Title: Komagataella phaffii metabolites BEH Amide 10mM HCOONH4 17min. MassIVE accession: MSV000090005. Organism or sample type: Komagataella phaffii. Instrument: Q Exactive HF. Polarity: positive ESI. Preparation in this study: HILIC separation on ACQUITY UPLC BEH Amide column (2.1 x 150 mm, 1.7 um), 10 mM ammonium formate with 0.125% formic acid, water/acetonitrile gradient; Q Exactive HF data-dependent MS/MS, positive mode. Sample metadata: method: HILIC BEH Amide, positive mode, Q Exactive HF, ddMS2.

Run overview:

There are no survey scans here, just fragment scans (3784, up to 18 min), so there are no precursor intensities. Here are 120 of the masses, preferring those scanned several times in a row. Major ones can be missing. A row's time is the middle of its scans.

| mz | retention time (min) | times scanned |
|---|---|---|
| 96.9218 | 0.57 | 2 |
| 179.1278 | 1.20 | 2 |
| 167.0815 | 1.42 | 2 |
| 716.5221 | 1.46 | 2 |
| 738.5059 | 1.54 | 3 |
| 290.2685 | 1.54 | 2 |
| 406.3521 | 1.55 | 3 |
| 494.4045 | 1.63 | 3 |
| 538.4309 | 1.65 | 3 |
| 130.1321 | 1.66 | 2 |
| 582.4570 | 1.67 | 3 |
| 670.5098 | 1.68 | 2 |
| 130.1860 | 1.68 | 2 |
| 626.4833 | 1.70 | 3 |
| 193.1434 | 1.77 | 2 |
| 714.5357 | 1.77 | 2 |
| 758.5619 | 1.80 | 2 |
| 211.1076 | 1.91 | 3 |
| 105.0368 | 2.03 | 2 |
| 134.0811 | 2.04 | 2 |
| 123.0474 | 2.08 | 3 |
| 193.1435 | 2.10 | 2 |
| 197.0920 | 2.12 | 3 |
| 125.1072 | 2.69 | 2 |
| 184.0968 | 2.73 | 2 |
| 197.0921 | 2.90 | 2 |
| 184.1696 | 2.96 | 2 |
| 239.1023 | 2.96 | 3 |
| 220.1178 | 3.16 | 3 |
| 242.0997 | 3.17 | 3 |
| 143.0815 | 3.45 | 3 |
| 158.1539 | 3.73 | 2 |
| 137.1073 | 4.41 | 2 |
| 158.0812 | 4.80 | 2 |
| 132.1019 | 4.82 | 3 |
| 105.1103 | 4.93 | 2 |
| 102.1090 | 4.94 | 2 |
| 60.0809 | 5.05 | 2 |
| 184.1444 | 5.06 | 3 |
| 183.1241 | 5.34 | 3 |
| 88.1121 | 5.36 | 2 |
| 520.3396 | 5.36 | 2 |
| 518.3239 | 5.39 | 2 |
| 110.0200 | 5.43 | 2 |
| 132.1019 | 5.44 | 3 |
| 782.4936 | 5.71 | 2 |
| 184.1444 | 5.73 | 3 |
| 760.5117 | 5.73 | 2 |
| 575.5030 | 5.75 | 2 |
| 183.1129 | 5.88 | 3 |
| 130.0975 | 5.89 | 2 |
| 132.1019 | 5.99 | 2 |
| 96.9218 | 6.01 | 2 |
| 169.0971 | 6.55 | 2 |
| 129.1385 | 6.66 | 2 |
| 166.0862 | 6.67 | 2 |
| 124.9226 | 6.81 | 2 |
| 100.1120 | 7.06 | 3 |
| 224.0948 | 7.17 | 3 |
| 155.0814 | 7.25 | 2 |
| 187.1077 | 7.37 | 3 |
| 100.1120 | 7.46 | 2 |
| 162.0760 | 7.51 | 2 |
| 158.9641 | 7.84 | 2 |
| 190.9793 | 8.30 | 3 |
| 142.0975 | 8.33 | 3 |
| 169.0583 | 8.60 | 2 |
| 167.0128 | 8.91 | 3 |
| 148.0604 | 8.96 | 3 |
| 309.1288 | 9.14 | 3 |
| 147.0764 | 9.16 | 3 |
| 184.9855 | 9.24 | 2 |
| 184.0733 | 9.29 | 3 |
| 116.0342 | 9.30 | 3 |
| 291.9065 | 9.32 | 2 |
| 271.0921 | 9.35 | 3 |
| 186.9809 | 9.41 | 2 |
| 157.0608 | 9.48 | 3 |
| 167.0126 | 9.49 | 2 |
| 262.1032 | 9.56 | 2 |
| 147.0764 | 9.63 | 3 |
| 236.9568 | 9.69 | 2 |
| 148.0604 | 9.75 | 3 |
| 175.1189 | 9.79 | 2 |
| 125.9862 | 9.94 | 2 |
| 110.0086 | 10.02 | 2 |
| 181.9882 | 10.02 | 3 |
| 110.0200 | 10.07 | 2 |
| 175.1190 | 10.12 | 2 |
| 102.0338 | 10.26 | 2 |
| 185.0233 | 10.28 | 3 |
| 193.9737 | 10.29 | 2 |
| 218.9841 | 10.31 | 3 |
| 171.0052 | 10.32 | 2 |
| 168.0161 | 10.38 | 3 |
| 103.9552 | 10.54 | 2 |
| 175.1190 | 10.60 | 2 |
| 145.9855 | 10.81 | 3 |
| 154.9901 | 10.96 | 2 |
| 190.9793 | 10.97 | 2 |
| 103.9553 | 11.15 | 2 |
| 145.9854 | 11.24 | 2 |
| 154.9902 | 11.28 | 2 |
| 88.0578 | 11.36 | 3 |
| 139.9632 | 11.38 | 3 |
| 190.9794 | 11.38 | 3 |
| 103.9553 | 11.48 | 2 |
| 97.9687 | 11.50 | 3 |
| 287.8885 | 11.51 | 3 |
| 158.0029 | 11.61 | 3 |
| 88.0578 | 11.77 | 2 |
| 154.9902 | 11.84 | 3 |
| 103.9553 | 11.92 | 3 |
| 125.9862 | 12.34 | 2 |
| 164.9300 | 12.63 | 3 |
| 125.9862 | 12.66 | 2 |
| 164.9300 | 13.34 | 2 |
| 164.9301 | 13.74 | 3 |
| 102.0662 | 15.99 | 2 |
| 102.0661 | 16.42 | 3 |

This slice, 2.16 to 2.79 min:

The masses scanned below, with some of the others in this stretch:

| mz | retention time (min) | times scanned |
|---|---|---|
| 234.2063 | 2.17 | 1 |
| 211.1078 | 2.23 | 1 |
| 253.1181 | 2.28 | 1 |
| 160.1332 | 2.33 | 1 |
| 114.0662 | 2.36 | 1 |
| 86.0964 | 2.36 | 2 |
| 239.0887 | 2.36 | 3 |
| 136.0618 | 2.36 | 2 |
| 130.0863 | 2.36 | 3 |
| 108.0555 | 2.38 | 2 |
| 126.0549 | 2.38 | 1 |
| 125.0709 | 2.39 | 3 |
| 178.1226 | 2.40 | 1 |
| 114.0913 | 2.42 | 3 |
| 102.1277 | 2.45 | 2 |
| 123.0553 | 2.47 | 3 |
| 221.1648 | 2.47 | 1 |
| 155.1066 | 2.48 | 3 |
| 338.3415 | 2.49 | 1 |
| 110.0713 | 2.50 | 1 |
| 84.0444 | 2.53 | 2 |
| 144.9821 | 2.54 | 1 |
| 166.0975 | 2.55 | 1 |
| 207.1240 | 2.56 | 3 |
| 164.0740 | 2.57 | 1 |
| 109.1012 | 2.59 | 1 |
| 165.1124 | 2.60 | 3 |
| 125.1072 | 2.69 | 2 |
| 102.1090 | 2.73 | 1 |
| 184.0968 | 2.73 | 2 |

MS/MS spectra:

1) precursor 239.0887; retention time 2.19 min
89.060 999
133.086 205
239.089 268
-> Ion C10H16NaO5+, likely [M+Na]+ of C10H16O5; structure open. A better scan would help confirm this.
Fragment ions:
- 239.089 = C10H16NaO5+ precursor
- 133.086 = C6H13O3+
- 89.060 = C4H9O2+

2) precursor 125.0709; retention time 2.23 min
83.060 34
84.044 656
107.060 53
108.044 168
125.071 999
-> The ion is C6H9N2O+.
Fragment ions:
- 125.071 = C6H9N2O+ precursor
- 108.044 = C6H6NO+ (NH3 lost)
- 107.060 = C6H7N2+ (H2O lost)
- 84.044 = C4H6NO+ (C2H3N lost)
- 83.060 = C4H7N2+ (C2H2O lost)

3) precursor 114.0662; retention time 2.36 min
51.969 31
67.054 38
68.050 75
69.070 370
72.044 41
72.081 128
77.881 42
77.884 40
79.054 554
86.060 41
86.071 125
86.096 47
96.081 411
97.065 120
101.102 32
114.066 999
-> The ion is C4H8N3O+.

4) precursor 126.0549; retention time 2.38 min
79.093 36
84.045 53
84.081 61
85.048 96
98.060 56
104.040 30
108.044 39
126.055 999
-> The ion is C6H8NO2+.

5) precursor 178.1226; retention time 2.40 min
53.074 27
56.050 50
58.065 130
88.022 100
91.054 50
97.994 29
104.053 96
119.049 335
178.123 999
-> The ion is C11H16NO+.
Candidates for C11H16NO [M]+, with the chance of each:
- (3-formylphenyl)methyl-trimethylazanium, C[N+](C)(C)Cc1cccc(C=O)c1: 0.17
- (2-formylphenyl)methyl-trimethylazanium, C[N+](C)(C)Cc1ccccc1C=O: 0.17
- trimethyl(phenacyl)azanium, C[N+](C)(C)CC(=O)c1ccccc1: 0.16
- (4-formylphenyl)methyl-trimethylazanium, C[N+](C)(C)Cc1ccc(C=O)cc1: 0.04
- other: 0.46
Fragment ions:
- 178.123 = C11H16NO+ precursor
- 119.049 = C8H7O+ (C3H9N lost)
- 91.054 = C7H7+ (C4H9NO lost)
- 58.065 = C3H8N+
- 56.050 = C3H6N+

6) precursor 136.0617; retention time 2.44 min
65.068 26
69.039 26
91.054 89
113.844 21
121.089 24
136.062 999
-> Best ion formula, uncertain: C5H6N5+.

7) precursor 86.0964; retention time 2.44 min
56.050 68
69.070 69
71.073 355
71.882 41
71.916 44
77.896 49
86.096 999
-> Ion C5H12N+, likely [M+H]+ of C5H11N; structure open. A better scan would help confirm this.
Candidates, with the chance of each:
- 3-methylbut-1-en-1-amine, CC(C)C=CN as [M+H]+: 0.33
- n,n,n-trimethylethenaminium, C=C[N+](C)(C)C as [M]+: 0.10
- 1-(dimethylamino)propan-2-ol, CC(O)CN(C)C as [M+H-H2O]+: 0.04
- other: 0.53
Fragment ions:
- 86.096 = C5H12N+ precursor
- 69.070 = C5H9+ (NH3 lost)
- 56.050 = C3H6N+ (C2H6 lost)

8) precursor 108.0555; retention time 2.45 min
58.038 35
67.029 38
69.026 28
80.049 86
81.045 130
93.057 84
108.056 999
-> Ion C5H6N3+, likely [M+H]+ of C5H5N3; structure open.

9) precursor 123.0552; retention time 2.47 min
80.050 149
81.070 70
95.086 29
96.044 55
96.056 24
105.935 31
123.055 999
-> [M+H]+ of C6H6N2O; a weak lead is Nicotinamide, NC(=O)c1cccnc1 or something close to it. Class: Pyridines and derivatives.
Candidates for C6H6N2O [M+H]+, with the chance of each:
- Nicotinamide, NC(=O)c1cccnc1: 0.33
- Isonicotinamide, NC(=O)c1ccncc1: 0.18
- other: 0.49
Fragment ions:
- 123.055 = C6H7N2O+ precursor
- 96.044 = C5H6NO+ (HCN lost)
- 80.050 = C5H6N+ (HNCO lost)

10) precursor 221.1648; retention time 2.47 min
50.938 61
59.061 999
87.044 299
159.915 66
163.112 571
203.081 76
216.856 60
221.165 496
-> Ion C13H21N2O+, likely [M+H]+ of C13H20N2O; structure open.
Fragment ions:
- 221.165 = C13H21N2O+ precursor
- 163.112 = C11H15O+ (C2H6N2 lost)
- 59.061 = C2H7N2+

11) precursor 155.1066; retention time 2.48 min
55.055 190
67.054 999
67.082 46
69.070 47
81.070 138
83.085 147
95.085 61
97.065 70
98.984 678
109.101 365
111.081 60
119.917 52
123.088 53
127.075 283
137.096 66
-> Ion C9H15O2+, likely [M+H]+ of C9H14O2; structure open.
Fragment ions:
- 137.096 = C9H13O+ (H2O lost)
- 127.075 = C7H11O2+ (C2H4 lost)
- 111.081 = C7H11O+ (C2H4O lost)
- 109.101 = C8H13+ (CH2O2 lost)
- 97.065 = C6H9O+ (C3H6O lost)
- 95.085 = C7H11+ (C2H4O2 lost)
- 83.085 = C6H11+ (C3H4O2 lost)
- 81.070 = C6H9+ (C3H6O2 lost)
- 69.070 = C5H9+ (C4H6O2 lost)
- 67.054 = C5H7+ (C4H8O2 lost)
- 55.055 = C4H7+

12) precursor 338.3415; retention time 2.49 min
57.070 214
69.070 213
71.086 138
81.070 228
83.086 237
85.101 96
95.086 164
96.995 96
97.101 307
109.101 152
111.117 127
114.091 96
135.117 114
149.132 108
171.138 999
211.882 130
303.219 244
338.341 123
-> The ion is C22H44NO+.
Fragment ions:
- 338.341 = C22H44NO+ precursor
- 149.132 = C11H17+
- 135.117 = C10H15+
- 114.091 = C6H12NO+
- 111.117 = C8H15+
- 109.101 = C8H13+
- 97.101 = C7H13+
- 95.086 = C7H11+
- 85.101 = C6H13+
- 83.086 = C6H11+
- 81.070 = C6H9+
- 71.086 = C5H11+
- 69.070 = C5H9+
- 57.070 = C4H9+

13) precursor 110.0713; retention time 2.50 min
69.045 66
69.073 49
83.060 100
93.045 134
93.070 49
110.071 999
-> The ion is C5H8N3+.
Fragment ions:
- 110.071 = C5H8N3+ precursor
- 93.045 = C5H5N2+ (NH3 lost)
- 83.060 = C4H7N2+ (HCN lost)
- 69.045 = C3H5N2+ (C2H3N lost)

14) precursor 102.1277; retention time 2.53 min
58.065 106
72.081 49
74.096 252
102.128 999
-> Ion C6H16N+, likely [M+H]+ of C6H15N; structure open.
Candidates for C6H15N [M+H]+, with the chance of each:
- Triethylamine, CCN(CC)CC: 0.45
- other: 0.55
Fragment ions:
- 102.128 = C6H16N+ precursor
- 74.096 = C4H12N+ (C2H4 lost)
- 72.081 = C4H10N+ (C2H6 lost)
- 58.065 = C3H8N+ (C3H8 lost)

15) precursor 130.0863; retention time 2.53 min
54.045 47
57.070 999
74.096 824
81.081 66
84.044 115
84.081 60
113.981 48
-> Ion C6H12NO2+, likely [M+H]+ of C6H11NO2; structure open.
Candidates for C6H11NO2 [M+H]+, with the chance of each:
- Pipecolic acid, O=C(O)C1CCCCN1: 0.25
- N-(2-methylpropyl)-2-oxoacetamide, CC(C)CNC(=O)C=O: 0.04
- other: 0.71
Fragment ions:
- 84.081 = C5H10N+ (CH2O2 lost)
- 84.044 = C4H6NO+ (C2H6O lost)
- 74.096 = C4H12N+ (C2O2 lost)
- 57.070 = C4H9+ (C2H3NO2 lost)

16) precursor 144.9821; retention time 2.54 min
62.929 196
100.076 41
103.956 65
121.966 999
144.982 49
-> Reads as inorganic or metal-containing ion.

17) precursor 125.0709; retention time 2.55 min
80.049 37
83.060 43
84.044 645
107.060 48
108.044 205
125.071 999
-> The ion is C6H9N2O+.
Fragment ions:
- 125.071 = C6H9N2O+ precursor
- 108.044 = C6H6NO+ (NH3 lost)
- 107.060 = C6H7N2+ (H2O lost)
- 84.044 = C4H6NO+ (C2H3N lost)
- 83.060 = C4H7N2+ (C2H2O lost)
- 80.049 = C5H6N+ (CH3NO lost)

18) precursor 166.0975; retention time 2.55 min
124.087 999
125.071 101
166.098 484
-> Ion C8H12N3O+, likely [M+H]+ of C8H11N3O; structure open. Class: Organonitrogen compounds.
Candidates for C8H11N3O [M+H]+, with the chance of each:
- N-(2,5-dimethylpyrimidin-4-yl)acetamide, CC(=O)Nc1nc(C)ncc1C (in silico): 0.08
- N-(2,6-dimethylpyrimidin-4-yl)acetamide, CC(=O)Nc1cc(C)nc(C)n1 (in silico): 0.06
- N-(4,6-dimethylpyrimidin-2-yl)acetamide, CC(=O)Nc1nc(C)cc(C)n1: 0.06
- other: 0.80
Fragment ions:
- 166.098 = C8H12N3O+ precursor
- 125.071 = C6H9N2O+ (C2H3N lost)
- 124.087 = C6H10N3+ (C2H2O lost)

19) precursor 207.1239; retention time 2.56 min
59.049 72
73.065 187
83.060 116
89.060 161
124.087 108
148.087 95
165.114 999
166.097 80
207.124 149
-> The ion is C10H15N4O+.
Fragment ions:
- 207.124 = C10H15N4O+ precursor
- 166.097 = C8H12N3O+ (C2H3N lost)
- 165.114 = C8H13N4+ (C2H2O lost)
- 148.087 = C8H10N3+ (C2H5NO lost)
- 124.087 = C6H10N3+ (C4H5NO lost)
- 83.060 = C4H7N2+
- 73.065 = C4H9O+
- 59.049 = C3H7O+

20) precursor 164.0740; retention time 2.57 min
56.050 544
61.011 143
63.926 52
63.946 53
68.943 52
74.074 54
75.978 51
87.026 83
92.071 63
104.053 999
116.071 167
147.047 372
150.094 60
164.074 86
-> [M+H]+ of Methionine methyl ester (C6H13NO2S); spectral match. O=C(OC)C(N)CCSC No standard was run, so an isomer is possible.
Fragment ions:
- 164.074 = C6H14NO2S+ precursor
- 147.047 = C6H11O2S+ (NH3 lost)
- 116.071 = C5H10NO2+ (CH4S lost)
- 104.053 = C4H10NS+ (C2H4O2 lost)
- 87.026 = C4H7S+ (C2H7NO2 lost)
- 61.011 = C2H5S+
- 56.050 = C3H6N+

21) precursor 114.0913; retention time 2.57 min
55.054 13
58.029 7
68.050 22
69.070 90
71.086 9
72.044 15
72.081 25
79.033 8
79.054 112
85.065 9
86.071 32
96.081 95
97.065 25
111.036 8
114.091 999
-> Ion C6H12NO+, likely [M+H]+ of C6H11NO; structure open.
Candidates for C6H11NO [M+H]+, with the chance of each:
- Caprolactam, OC1=NCCCCC1: 0.35
- other: 0.65
Fragment ions:
- 114.091 = C6H12NO+ precursor
- 97.065 = C6H9O+ (NH3 lost)
- 96.081 = C6H10N+ (H2O lost)
- 85.065 = C5H9O+ (CH3N lost)
- 79.054 = C6H7+ (H2O + NH3 lost)
- 72.081 = C4H10N+ (C2H2O lost)
- 72.044 = C3H6NO+ (C3H6 lost)
- 71.086 = C5H11+ (HNCO lost)
- 69.070 = C5H9+ (CH3NO lost)
- 68.050 = C4H6N+ (C2H6O lost)
- 58.029 = C2H4NO+ (C4H8 lost)
- 55.054 = C4H7+ (C2H5NO lost)

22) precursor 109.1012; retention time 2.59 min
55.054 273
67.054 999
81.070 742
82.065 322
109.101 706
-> The ion is C8H13+.
Fragment ions:
- 109.101 = C8H13+ precursor
- 81.070 = C6H9+ (C2H4 lost)
- 67.054 = C5H7+ (C3H6 lost)
- 55.054 = C4H7+ (C4H6 lost)

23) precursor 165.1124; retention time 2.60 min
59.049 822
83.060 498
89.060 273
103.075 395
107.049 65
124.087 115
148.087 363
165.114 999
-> The ion is C7H17O4+.
Fragment ions:
- 165.114 = C7H17O4+ precursor
- 103.075 = C5H11O2+ (C2H6O2 lost)
- 89.060 = C4H9O2+ (C3H8O2 lost)
- 59.049 = C3H7O+

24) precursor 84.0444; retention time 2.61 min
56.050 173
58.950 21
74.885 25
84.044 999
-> Ion C4H6NO+, likely [M+H]+ of C4H5NO; structure open.
Candidates for C4H5NO [M+H]+, with the chance of each:
- allyl isocyanate, C=CCN=C=O: 0.06
- 3-methylideneazetidin-2-one, C=C1CNC1=O: 0.04
- other: 0.90
Fragment ions:
- 84.044 = C4H6NO+ precursor
- 56.050 = C3H6N+ (CO lost)

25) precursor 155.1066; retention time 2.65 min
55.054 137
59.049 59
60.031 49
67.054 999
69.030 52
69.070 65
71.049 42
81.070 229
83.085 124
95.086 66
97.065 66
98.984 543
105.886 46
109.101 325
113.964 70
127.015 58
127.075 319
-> Ion C9H15O2+, likely [M+H]+ of C9H14O2; structure open.
Fragment ions:
- 127.075 = C7H11O2+ (C2H4 lost)
- 109.101 = C8H13+ (CH2O2 lost)
- 97.065 = C6H9O+ (C3H6O lost)
- 95.086 = C7H11+ (C2H4O2 lost)
- 83.085 = C6H11+ (C3H4O2 lost)
- 81.070 = C6H9+ (C3H6O2 lost)
- 71.049 = C4H7O+ (C5H8O lost)
- 69.070 = C5H9+ (C4H6O2 lost)
- 67.054 = C5H7+ (C4H8O2 lost)
- 59.049 = C3H7O+ (C6H8O lost)
- 55.054 = C4H7+

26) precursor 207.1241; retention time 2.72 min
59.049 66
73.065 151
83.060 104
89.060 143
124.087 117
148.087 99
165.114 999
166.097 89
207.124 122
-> The ion is C10H15N4O+.
Fragment ions:
- 207.124 = C10H15N4O+ precursor
- 166.097 = C8H12N3O+ (C2H3N lost)
- 165.114 = C8H13N4+ (C2H2O lost)
- 148.087 = C8H10N3+ (C2H5NO lost)
- 124.087 = C6H10N3+ (C4H5NO lost)
- 83.060 = C4H7N2+
- 73.065 = C4H9O+
- 59.049 = C3H7O+

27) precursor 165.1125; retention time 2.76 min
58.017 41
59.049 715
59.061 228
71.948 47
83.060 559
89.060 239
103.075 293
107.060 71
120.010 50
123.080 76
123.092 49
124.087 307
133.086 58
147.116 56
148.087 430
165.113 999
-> The ion is C7H17O4+.

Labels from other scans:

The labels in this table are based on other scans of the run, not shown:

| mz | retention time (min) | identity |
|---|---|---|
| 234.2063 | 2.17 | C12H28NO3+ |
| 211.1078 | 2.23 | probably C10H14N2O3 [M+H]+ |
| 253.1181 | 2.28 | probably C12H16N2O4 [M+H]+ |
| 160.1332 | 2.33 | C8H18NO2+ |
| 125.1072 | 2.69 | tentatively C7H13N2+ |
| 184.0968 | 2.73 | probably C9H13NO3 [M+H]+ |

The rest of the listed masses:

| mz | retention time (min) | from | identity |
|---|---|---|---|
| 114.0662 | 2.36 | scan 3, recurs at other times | probably C4H8N3O+ (perhaps background, or a peak's tail) |
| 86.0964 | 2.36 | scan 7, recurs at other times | probably C5H11N [M+H]+ (perhaps background, or a peak's tail) |
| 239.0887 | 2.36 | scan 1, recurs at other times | probably C10H16O5 [M+Na]+ (perhaps background, or a peak's tail) |
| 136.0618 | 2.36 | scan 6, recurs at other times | tentatively C5H6N5+ (perhaps background, or a peak's tail) |
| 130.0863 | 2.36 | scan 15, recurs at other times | probably C6H11NO2 [M+H]+ (perhaps background, or a peak's tail) |
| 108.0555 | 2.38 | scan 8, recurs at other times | probably C5H5N3 [M+H]+ (perhaps background, or a peak's tail) |
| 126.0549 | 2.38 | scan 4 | probably C6H8NO2+ |
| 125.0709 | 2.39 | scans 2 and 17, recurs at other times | C6H9N2O+ (perhaps background, or a peak's tail) |
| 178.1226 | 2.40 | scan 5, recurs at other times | C11H16NO+ (perhaps background, or a peak's tail) |
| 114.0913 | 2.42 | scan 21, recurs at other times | probably C6H11NO [M+H]+ (perhaps background, or a peak's tail) |
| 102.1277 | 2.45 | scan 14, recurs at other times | probably C6H15N [M+H]+ (perhaps background, or a peak's tail) |
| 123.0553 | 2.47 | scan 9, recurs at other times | tentatively Nicotinamide or an isomer, C6H6N2O [M+H]+ (perhaps background, or a peak's tail) |
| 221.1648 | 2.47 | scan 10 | probably C13H20N2O [M+H]+ |
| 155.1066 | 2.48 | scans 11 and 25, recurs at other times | probably C9H14O2 [M+H]+ (perhaps background, or a peak's tail) |
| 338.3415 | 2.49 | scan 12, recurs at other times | C22H44NO+ (perhaps background, or a peak's tail) |
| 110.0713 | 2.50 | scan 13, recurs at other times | C5H8N3+ (perhaps background, or a peak's tail) |
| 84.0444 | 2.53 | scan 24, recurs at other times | probably C4H5NO [M+H]+ (perhaps background, or a peak's tail) |
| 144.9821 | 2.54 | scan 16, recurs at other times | probably an inorganic or metal-containing ion (perhaps background, or a peak's tail) |
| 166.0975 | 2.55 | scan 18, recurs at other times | probably C8H11N3O [M+H]+ (perhaps background, or a peak's tail) |
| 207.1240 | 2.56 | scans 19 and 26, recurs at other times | C10H15N4O+ (perhaps background, or a peak's tail) |
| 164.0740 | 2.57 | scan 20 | putatively Methionine methyl ester, C6H13NO2S [M+H]+ |
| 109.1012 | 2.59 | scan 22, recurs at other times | C8H13+ (perhaps background, or a peak's tail) |
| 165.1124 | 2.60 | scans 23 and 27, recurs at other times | C7H17O4+ (perhaps background, or a peak's tail) |
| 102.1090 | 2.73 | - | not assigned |